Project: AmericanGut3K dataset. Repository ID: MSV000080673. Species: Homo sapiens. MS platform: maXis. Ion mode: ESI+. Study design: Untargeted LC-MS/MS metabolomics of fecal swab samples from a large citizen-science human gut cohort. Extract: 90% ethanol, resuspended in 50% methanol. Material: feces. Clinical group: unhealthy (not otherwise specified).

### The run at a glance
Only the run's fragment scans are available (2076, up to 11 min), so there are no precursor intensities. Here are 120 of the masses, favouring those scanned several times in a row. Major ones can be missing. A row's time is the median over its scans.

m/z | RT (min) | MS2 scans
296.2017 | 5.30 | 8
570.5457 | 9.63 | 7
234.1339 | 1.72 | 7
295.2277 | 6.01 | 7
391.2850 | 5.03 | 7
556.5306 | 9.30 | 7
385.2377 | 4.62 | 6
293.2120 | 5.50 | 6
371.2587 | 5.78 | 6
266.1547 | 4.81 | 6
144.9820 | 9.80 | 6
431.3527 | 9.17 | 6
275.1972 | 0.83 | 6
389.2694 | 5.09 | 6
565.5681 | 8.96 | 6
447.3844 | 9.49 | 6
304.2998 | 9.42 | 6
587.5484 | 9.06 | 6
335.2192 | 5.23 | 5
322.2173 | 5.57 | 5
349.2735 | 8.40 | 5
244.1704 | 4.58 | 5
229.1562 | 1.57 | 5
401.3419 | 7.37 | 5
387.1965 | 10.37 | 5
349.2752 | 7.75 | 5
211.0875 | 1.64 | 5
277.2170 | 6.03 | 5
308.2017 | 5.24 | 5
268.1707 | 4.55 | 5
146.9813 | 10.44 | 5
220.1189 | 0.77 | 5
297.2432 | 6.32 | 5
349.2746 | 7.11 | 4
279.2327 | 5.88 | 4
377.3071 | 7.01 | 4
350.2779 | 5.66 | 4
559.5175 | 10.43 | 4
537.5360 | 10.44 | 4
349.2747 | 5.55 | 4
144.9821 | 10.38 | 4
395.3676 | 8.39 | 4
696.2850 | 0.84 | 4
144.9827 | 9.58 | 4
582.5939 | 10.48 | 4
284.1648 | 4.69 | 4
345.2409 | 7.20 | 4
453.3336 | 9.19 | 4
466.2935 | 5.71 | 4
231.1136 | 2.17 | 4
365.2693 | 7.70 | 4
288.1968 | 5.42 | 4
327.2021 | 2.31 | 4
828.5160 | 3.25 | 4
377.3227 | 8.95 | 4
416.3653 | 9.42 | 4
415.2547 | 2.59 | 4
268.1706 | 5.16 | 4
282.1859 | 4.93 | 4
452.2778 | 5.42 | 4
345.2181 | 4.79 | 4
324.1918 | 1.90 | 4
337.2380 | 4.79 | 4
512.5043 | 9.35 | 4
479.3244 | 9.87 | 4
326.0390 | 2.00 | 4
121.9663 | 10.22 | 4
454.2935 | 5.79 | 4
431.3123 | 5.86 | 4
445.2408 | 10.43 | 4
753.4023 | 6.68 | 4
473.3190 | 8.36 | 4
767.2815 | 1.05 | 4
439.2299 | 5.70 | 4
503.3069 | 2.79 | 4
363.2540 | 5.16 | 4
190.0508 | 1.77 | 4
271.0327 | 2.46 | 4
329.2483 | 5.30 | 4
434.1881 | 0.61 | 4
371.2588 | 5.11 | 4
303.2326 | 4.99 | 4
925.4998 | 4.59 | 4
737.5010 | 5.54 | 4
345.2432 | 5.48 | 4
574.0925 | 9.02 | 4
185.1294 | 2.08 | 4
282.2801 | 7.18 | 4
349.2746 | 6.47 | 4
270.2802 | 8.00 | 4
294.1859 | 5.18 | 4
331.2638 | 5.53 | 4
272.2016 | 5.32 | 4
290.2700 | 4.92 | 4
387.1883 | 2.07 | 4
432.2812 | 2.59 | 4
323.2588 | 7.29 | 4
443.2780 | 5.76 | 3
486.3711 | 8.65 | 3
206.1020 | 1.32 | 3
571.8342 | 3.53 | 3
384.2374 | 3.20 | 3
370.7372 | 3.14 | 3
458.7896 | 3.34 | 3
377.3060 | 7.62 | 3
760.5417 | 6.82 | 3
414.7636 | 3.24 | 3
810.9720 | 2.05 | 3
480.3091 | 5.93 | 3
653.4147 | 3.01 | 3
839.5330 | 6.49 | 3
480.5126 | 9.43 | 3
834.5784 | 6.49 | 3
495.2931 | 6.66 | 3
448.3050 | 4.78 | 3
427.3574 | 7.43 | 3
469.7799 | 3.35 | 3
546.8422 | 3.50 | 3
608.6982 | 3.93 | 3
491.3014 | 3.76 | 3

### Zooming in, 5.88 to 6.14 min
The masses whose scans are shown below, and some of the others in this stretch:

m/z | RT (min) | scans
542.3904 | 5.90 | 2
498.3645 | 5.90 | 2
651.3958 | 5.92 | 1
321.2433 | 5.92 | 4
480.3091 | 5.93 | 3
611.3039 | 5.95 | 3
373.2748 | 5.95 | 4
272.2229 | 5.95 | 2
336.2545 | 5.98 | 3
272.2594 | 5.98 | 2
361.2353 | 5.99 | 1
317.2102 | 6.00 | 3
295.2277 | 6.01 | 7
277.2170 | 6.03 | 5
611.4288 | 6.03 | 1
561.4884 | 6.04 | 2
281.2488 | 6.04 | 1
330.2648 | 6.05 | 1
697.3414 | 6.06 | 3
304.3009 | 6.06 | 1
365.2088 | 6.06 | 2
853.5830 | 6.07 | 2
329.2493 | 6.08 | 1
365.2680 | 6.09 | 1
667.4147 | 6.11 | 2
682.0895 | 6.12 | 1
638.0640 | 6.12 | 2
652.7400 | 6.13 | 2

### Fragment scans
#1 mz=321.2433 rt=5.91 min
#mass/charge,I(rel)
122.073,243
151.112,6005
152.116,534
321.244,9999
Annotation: Ion formula C20H33O3+; adduct and structure open. Confidence 0.99.
Peaks: m/z 321.244 precursor | m/z 151.112 C10H15O+

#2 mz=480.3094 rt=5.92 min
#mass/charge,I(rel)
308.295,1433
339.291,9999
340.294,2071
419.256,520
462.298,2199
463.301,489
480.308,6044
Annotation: [M+H]+ of LPE 18:1, C23H46NO7P (rule-based lipid annotation). Double-bond position and branching are not determined.
Peaks: m/z 480.308 precursor | m/z 462.298 C23H45NO6P+ | m/z 419.256 C21H40O6P+ | m/z 339.291 C21H39O3+ | m/z 308.295 C20H38NO+

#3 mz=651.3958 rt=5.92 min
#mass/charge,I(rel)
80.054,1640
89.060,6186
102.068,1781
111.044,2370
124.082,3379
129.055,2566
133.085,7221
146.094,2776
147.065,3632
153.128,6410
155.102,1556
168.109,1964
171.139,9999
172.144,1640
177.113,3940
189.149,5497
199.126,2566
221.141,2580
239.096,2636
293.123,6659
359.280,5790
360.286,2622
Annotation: C32H59O13+; most likely C32H58O13 as [M+H]+. No structure assigned. Confidence 0.94.
Structure candidates for C32H58O13 [M+H]+, most likely first: Rha-Rha-C10-C10, CCCCCCCC(CC(=O)O)OC(=O)CC(CCCCCCC)OC1OC(C)C(O)C(O)C1OC1OC(C)C(O)C(O)C1O (0.18) | CCCCCCCC(CC(=O)O)OC(=O)CC(CCCCCCC)OC1OC(C)C(O)C(OC2OC(C)C(O)C(O)C2O)C1O (0.07) | other (0.75)
Peaks: m/z 359.280 C20H39O5+ | m/z 293.123 C12H21O8+ | m/z 189.149 C10H21O3+ | m/z 171.139 C10H19O2+ | m/z 153.128 C10H17O+ | m/z 147.065 C6H11O4+ | m/z 129.055 C6H9O3+ | m/z 111.044 C6H7O2+ | m/z 89.060 C4H9O2+

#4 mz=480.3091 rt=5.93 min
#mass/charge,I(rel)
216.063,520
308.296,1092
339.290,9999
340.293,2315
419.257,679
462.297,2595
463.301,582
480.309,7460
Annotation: LPE 18:1, C23H46NO7P, [M+H]+; lysophosphatidylethanolamine by its class-specific fragments. The chain is known only by its carbons and double bonds.
Peaks: m/z 480.309 precursor | m/z 462.297 C23H45NO6P+ | m/z 419.257 C21H40O6P+ | m/z 339.290 C21H39O3+ | m/z 308.296 C20H38NO+ | m/z 216.063 C5H15NO6P+

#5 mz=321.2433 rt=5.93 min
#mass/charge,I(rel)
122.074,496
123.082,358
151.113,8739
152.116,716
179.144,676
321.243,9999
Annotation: Ion formula C20H33O3+; adduct and structure open. Confidence 0.99.
Peaks: m/z 321.243 precursor | m/z 179.144 C12H19O+ | m/z 151.113 C10H15O+ | m/z 123.082 C8H11O+

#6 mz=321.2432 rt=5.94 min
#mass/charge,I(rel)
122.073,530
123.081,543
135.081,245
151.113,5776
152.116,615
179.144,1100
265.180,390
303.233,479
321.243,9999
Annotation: Ion formula C20H33O3+; adduct and structure open. Confidence 0.99.
Peaks: m/z 321.243 precursor | m/z 303.233 C20H31O2+ | m/z 265.180 C16H25O3+ | m/z 179.144 C12H19O+ | m/z 151.113 C10H15O+ | m/z 135.081 C9H11O+ | m/z 123.081 C8H11O+

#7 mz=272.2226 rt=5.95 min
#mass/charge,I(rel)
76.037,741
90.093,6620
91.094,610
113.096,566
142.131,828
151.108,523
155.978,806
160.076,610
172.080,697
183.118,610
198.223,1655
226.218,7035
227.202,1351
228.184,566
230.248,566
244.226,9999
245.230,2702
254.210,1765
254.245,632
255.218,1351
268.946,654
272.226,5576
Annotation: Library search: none. Formula: undetermined. Precursor loses CH3NO to 227.202, CH2O2 to 226.218, C2H2O3 to 198.223. Fragments with one fitting formula: 90.093 C4H12NO+.

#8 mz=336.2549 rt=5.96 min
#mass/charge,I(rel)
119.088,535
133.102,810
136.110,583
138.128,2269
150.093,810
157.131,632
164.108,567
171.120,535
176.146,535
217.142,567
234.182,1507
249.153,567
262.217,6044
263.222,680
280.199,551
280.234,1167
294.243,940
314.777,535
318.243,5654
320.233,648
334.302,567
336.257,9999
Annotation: C20H34NO3+; most likely C20H33NO3 as [M+H]+. No structure assigned. Confidence 0.83.
Peaks: m/z 336.257 precursor | m/z 318.243 C20H32NO2+ | m/z 294.243 C18H32NO2+ | m/z 262.217 C17H28NO+ | m/z 164.108 C10H14NO+ | m/z 150.093 C9H12NO+ | m/z 138.128 C9H16N+

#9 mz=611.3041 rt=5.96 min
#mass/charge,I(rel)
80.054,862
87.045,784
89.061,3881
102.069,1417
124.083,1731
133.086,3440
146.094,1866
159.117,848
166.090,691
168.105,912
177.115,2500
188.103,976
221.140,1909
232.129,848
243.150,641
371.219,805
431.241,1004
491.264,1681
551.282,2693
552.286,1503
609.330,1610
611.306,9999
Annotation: Best ion formula, uncertain: C29H48NaO12+. This scan alone may not settle the call. Confidence 0.79.
Peaks: m/z 611.306 precursor | m/z 551.282 C27H44NaO10+ | m/z 431.241 C23H36NaO6+ | m/z 371.219 C21H32NaO4+ | m/z 221.140 C10H21O5+ | m/z 159.117 C12H15+ | m/z 89.061 C4H9O2+ | m/z 87.045 C4H7O2+

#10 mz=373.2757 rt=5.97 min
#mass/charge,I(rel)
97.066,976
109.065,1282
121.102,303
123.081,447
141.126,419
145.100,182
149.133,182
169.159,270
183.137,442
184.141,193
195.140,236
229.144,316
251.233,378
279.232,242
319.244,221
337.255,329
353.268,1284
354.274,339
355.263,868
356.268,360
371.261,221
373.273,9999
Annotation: Ion formula C24H37O3+; adduct and structure open. Confidence 0.95. Class: Steroids and steroid derivatives. This scan alone may not settle the call.
Structure candidates for C24H36O3 [M+H]+, most likely first: CC(=O)OCC(C)C1CCC2C3CCC4=CC(=O)CCC4(C)C3CCC12C (0.09) | CC(C)OCC(=O)C1CCC2C3CCC4=CC(=O)CCC4(C)C3CCC12C (0.03) | CCC(OC(C)=O)C1CCC2C3CCC4=CC(=O)CCC4(C)C3CCC12C (0.03) | other (0.85)
Peaks: m/z 373.273 precursor | m/z 355.263 C24H35O2+ | m/z 337.255 C24H33O+ | m/z 319.244 C24H31+ | m/z 279.232 C18H31O2+ | m/z 195.140 C12H19O2+ | m/z 169.159 C11H21O+ | m/z 149.133 C11H17+ | m/z 123.081 C8H11O+ | m/z 121.102 C9H13+ | m/z 109.065 C7H9O+ | m/z 97.066 C6H9O+

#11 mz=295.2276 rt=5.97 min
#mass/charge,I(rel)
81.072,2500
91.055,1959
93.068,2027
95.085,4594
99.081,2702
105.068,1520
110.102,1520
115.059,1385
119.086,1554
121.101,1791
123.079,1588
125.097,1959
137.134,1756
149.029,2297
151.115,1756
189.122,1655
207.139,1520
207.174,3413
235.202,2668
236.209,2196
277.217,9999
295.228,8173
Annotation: Ion formula C18H31O3+; adduct and structure open. Confidence 0.99.
Peaks: m/z 295.228 precursor | m/z 277.217 C18H29O2+ | m/z 207.174 C14H23O+ | m/z 207.139 C13H19O2+ | m/z 137.134 C10H17+ | m/z 125.097 C8H13O+ | m/z 121.101 C9H13+ | m/z 119.086 C9H11+ | m/z 99.081 C6H11O+ | m/z 95.085 C7H11+ | m/z 91.055 C7H7+

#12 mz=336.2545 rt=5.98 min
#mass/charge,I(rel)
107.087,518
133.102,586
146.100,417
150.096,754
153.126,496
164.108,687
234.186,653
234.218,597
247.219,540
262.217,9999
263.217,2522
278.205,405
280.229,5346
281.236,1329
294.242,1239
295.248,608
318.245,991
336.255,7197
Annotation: Best ion formula, uncertain: C20H34NO3+. Confidence 0.86.
Peaks: m/z 336.255 precursor | m/z 318.245 C20H32NO2+ | m/z 280.229 C17H30NO2+ | m/z 262.217 C17H28NO+ | m/z 234.186 C15H24NO+ | m/z 164.108 C10H14NO+

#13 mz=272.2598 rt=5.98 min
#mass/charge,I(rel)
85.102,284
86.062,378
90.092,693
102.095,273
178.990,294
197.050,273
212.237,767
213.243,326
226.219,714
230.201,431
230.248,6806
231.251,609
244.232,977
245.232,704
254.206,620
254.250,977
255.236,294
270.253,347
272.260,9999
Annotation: Best ion formula, uncertain: C16H34NO2+. This scan alone may not settle the call. Confidence 0.86.
Peaks: m/z 254.250 C16H32NO+ | m/z 230.248 C14H32NO+ | m/z 226.219 C14H28NO+ | m/z 90.092 C4H12NO+ | m/z 85.102 C6H13+

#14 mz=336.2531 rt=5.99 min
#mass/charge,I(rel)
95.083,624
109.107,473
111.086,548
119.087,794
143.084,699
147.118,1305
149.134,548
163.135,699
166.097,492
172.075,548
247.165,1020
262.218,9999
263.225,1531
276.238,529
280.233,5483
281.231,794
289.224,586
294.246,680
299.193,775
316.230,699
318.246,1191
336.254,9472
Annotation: Ion formula C20H34NO3+; adduct and structure open. Confidence 0.99.
Peaks: m/z 336.254 precursor | m/z 318.246 C20H32NO2+ | m/z 294.246 C18H32NO2+ | m/z 263.225 C17H29NO+• | m/z 262.218 C17H28NO+ | m/z 149.134 C11H17+ | m/z 147.118 C11H15+

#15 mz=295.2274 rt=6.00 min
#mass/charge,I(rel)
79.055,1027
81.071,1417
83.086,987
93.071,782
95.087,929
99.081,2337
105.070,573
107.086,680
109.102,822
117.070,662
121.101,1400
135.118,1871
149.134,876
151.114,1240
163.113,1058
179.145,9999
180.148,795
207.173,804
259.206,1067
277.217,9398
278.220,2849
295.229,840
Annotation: [M+H]+ of FA 18:3;O, C18H30O3; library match, given at the level the spectrum supports. The places of the oxygens and of any double bond are not determined.
Peaks: m/z 295.229 precursor | m/z 277.217 C18H29O2+ | m/z 259.206 C18H27O+ | m/z 179.145 C12H19O+ | m/z 163.113 C11H15O+ | m/z 149.134 C11H17+ | m/z 135.118 C10H15+ | m/z 121.101 C9H13+ | m/z 117.070 C9H9+ | m/z 109.102 C8H13+ | m/z 107.086 C8H11+ | m/z 105.070 C8H9+ | m/z 99.081 C6H11O+ | m/z 93.071 C7H9+ | m/z 81.071 C6H9+

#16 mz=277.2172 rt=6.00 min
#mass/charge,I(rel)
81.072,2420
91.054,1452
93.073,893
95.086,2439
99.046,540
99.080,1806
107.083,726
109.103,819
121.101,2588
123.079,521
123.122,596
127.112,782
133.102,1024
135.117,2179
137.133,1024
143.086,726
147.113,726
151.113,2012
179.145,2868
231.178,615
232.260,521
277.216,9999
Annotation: Appears at about the same time as scan 15, and together they fit one molecule, C18H30O3, as [M+H]+ there and [M+H-H2O]+ here. So this ion is probably C18H29O2+.

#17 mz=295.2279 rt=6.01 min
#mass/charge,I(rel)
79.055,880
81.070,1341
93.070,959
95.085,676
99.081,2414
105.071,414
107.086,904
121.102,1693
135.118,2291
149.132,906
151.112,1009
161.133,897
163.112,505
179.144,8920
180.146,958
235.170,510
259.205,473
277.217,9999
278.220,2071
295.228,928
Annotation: Tentatively the lipid FA 18:3;O (C18H30O3, [M+H]+). Confidence 0.52.
Peaks: m/z 295.228 precursor | m/z 277.217 C18H29O2+ | m/z 235.170 C15H23O2+ | m/z 179.144 C12H19O+ | m/z 163.112 C11H15O+ | m/z 161.133 C12H17+ | m/z 151.112 C10H15O+ | m/z 149.132 C11H17+ | m/z 135.118 C10H15+ | m/z 121.102 C9H13+ | m/z 107.086 C8H11+ | m/z 105.071 C8H9+ | m/z 99.081 C6H11O+ | m/z 95.085 C7H11+ | m/z 93.070 C7H9+ | m/z 81.070 C6H9+ | m/z 79.055 C6H7+

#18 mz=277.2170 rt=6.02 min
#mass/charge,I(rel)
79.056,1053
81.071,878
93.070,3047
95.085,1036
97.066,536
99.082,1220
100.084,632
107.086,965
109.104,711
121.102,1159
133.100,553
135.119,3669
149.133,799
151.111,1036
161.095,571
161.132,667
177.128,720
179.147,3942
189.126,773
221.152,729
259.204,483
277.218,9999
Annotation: Comes out with scan 15, and together they fit one molecule, C18H30O3, as [M+H]+ there and [M+H-H2O]+ here. So this ion is probably C18H29O2+.

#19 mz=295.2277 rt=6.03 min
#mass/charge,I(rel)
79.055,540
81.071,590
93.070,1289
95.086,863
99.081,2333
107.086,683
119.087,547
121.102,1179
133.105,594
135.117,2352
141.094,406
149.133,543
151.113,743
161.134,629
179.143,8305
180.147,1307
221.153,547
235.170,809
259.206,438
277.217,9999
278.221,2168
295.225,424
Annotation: Lipid FA 18:3;O (C18H30O3, [M+H]+), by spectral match.
Peaks: m/z 295.225 precursor | m/z 277.217 C18H29O2+ | m/z 259.206 C18H27O+ | m/z 179.143 C12H19O+ | m/z 161.134 C12H17+ | m/z 151.113 C10H15O+ | m/z 149.133 C11H17+ | m/z 135.117 C10H15+ | m/z 121.102 C9H13+ | m/z 119.087 C9H11+ | m/z 107.086 C8H11+ | m/z 99.081 C6H11O+ | m/z 95.086 C7H11+ | m/z 93.070 C7H9+ | m/z 81.071 C6H9+

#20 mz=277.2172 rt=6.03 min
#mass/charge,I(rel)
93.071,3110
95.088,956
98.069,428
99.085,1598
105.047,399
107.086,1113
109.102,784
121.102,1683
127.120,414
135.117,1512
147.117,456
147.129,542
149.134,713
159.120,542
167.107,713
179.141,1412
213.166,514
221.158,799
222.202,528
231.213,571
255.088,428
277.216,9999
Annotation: Elutes with scan 15, and together they fit one molecule, C18H30O3, as [M+H]+ there and [M+H-H2O]+ here. So this ion is probably C18H29O2+.

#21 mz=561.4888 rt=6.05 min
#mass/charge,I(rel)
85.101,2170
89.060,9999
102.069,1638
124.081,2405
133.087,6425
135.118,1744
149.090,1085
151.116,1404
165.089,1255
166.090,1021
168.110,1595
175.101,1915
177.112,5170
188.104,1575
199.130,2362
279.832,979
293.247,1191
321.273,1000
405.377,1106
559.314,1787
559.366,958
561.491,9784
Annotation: Best ion formula, uncertain: C36H65O4+. Confidence 0.60.
Peaks: m/z 561.491 precursor | m/z 405.377 C27H49O2+ | m/z 293.247 C19H33O2+ | m/z 135.118 C10H15+ | m/z 85.101 C6H13+

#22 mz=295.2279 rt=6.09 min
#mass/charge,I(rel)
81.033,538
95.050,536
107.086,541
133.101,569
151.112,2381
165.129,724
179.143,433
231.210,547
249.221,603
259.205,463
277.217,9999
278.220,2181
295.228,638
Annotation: Tentatively the lipid FA 18:3;O (C18H30O3, [M+H]+). Confidence 0.67.
Peaks: m/z 295.228 precursor | m/z 277.217 C18H29O2+ | m/z 259.205 C18H27O+ | m/z 179.143 C12H19O+ | m/z 165.129 C11H17O+ | m/z 151.112 C10H15O+ | m/z 107.086 C8H11+ | m/z 95.050 C6H7O+

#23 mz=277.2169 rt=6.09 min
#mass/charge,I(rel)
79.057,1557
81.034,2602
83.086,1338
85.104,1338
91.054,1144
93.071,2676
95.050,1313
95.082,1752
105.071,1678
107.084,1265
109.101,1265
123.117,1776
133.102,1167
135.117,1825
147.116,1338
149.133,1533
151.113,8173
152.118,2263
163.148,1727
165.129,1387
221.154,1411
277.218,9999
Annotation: Appears at about the same time as scan 15, and together they fit one molecule, C18H30O3, as [M+H]+ there and [M+H-H2O]+ here. That would make the ion C18H29O2+.
Peaks: m/z 277.218 precursor | m/z 221.154 C14H21O2+ | m/z 165.129 C11H17O+ | m/z 163.148 C12H19+ | m/z 151.113 C10H15O+ | m/z 149.133 C11H17+ | m/z 135.117 C10H15+ | m/z 123.117 C9H15+ | m/z 109.101 C8H13+ | m/z 105.071 C8H9+ | m/z 95.050 C6H7O+ | m/z 93.071 C7H9+ | m/z 91.054 C7H7+ | m/z 83.086 C6H11+ | m/z 81.034 C5H5O+

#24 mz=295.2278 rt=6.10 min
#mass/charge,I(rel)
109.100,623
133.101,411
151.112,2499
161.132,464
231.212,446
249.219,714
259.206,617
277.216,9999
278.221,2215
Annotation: Tentatively the lipid FA 18:3;O (C18H30O3, [M+H]+). Confidence 0.67.
Peaks: m/z 277.216 C18H29O2+ | m/z 259.206 C18H27O+ | m/z 231.212 C17H27+ | m/z 161.132 C12H17+ | m/z 151.112 C10H15O+

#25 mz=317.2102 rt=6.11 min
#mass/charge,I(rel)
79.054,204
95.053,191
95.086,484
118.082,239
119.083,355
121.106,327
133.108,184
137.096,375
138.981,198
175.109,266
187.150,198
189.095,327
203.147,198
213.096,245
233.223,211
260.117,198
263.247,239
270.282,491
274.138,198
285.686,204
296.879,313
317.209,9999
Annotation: Appears at about the same time as scan 15, and the two masses fit one molecule, C18H30O3, as [M+H]+ there and [M+Na]+ here. That would make the ion C18H30NaO3+.

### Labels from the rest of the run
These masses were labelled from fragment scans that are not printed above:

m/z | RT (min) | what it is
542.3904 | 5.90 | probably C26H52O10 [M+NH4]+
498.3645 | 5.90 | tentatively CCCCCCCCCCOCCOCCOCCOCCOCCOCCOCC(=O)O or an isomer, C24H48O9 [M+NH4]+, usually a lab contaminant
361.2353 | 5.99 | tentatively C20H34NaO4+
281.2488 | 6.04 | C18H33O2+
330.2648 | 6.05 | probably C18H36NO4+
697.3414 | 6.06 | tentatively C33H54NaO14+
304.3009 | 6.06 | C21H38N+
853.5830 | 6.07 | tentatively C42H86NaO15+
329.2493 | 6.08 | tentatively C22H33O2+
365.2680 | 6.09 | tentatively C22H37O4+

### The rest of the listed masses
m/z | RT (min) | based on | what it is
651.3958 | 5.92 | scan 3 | probably C32H58O13 [M+H]+
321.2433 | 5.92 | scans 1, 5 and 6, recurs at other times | C20H33O3+ (perhaps background, or a peak's tail)
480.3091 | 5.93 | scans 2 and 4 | LPE 18:1, C23H46NO7P [M+H]+
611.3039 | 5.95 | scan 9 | tentatively C29H48NaO12+
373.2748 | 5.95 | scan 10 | probably C24H37O3+
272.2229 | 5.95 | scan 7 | unknown
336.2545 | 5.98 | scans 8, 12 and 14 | probably C20H33NO3 [M+H]+
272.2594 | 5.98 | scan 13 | tentatively C16H34NO2+
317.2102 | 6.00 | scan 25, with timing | probably [M+Na]+ of the molecule that gives 295.2277 (putatively FA 18:3;O)
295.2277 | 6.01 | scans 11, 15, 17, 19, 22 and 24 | putatively FA 18:3;O, C18H30O3 [M+H]+
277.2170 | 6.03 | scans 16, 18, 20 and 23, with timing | probably [M+H-H2O]+ of the molecule that gives 295.2277 (putatively FA 18:3;O)
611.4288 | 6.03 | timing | probably [2M+Na]+ of the molecule that gives 295.2277 (putatively FA 18:3;O)
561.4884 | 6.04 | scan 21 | tentatively C36H65O4+
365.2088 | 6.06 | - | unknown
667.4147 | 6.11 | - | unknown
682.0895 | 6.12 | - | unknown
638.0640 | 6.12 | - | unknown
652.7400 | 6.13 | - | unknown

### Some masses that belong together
- At 6.01 min, 4 masses probably come from one molecule, putatively FA 18:3;O (C18H30O3): 295.2277 [M+H]+, 317.2102 [M+Na]+, 277.2170 [M+H-H2O]+ and 611.4288 [2M+Na]+.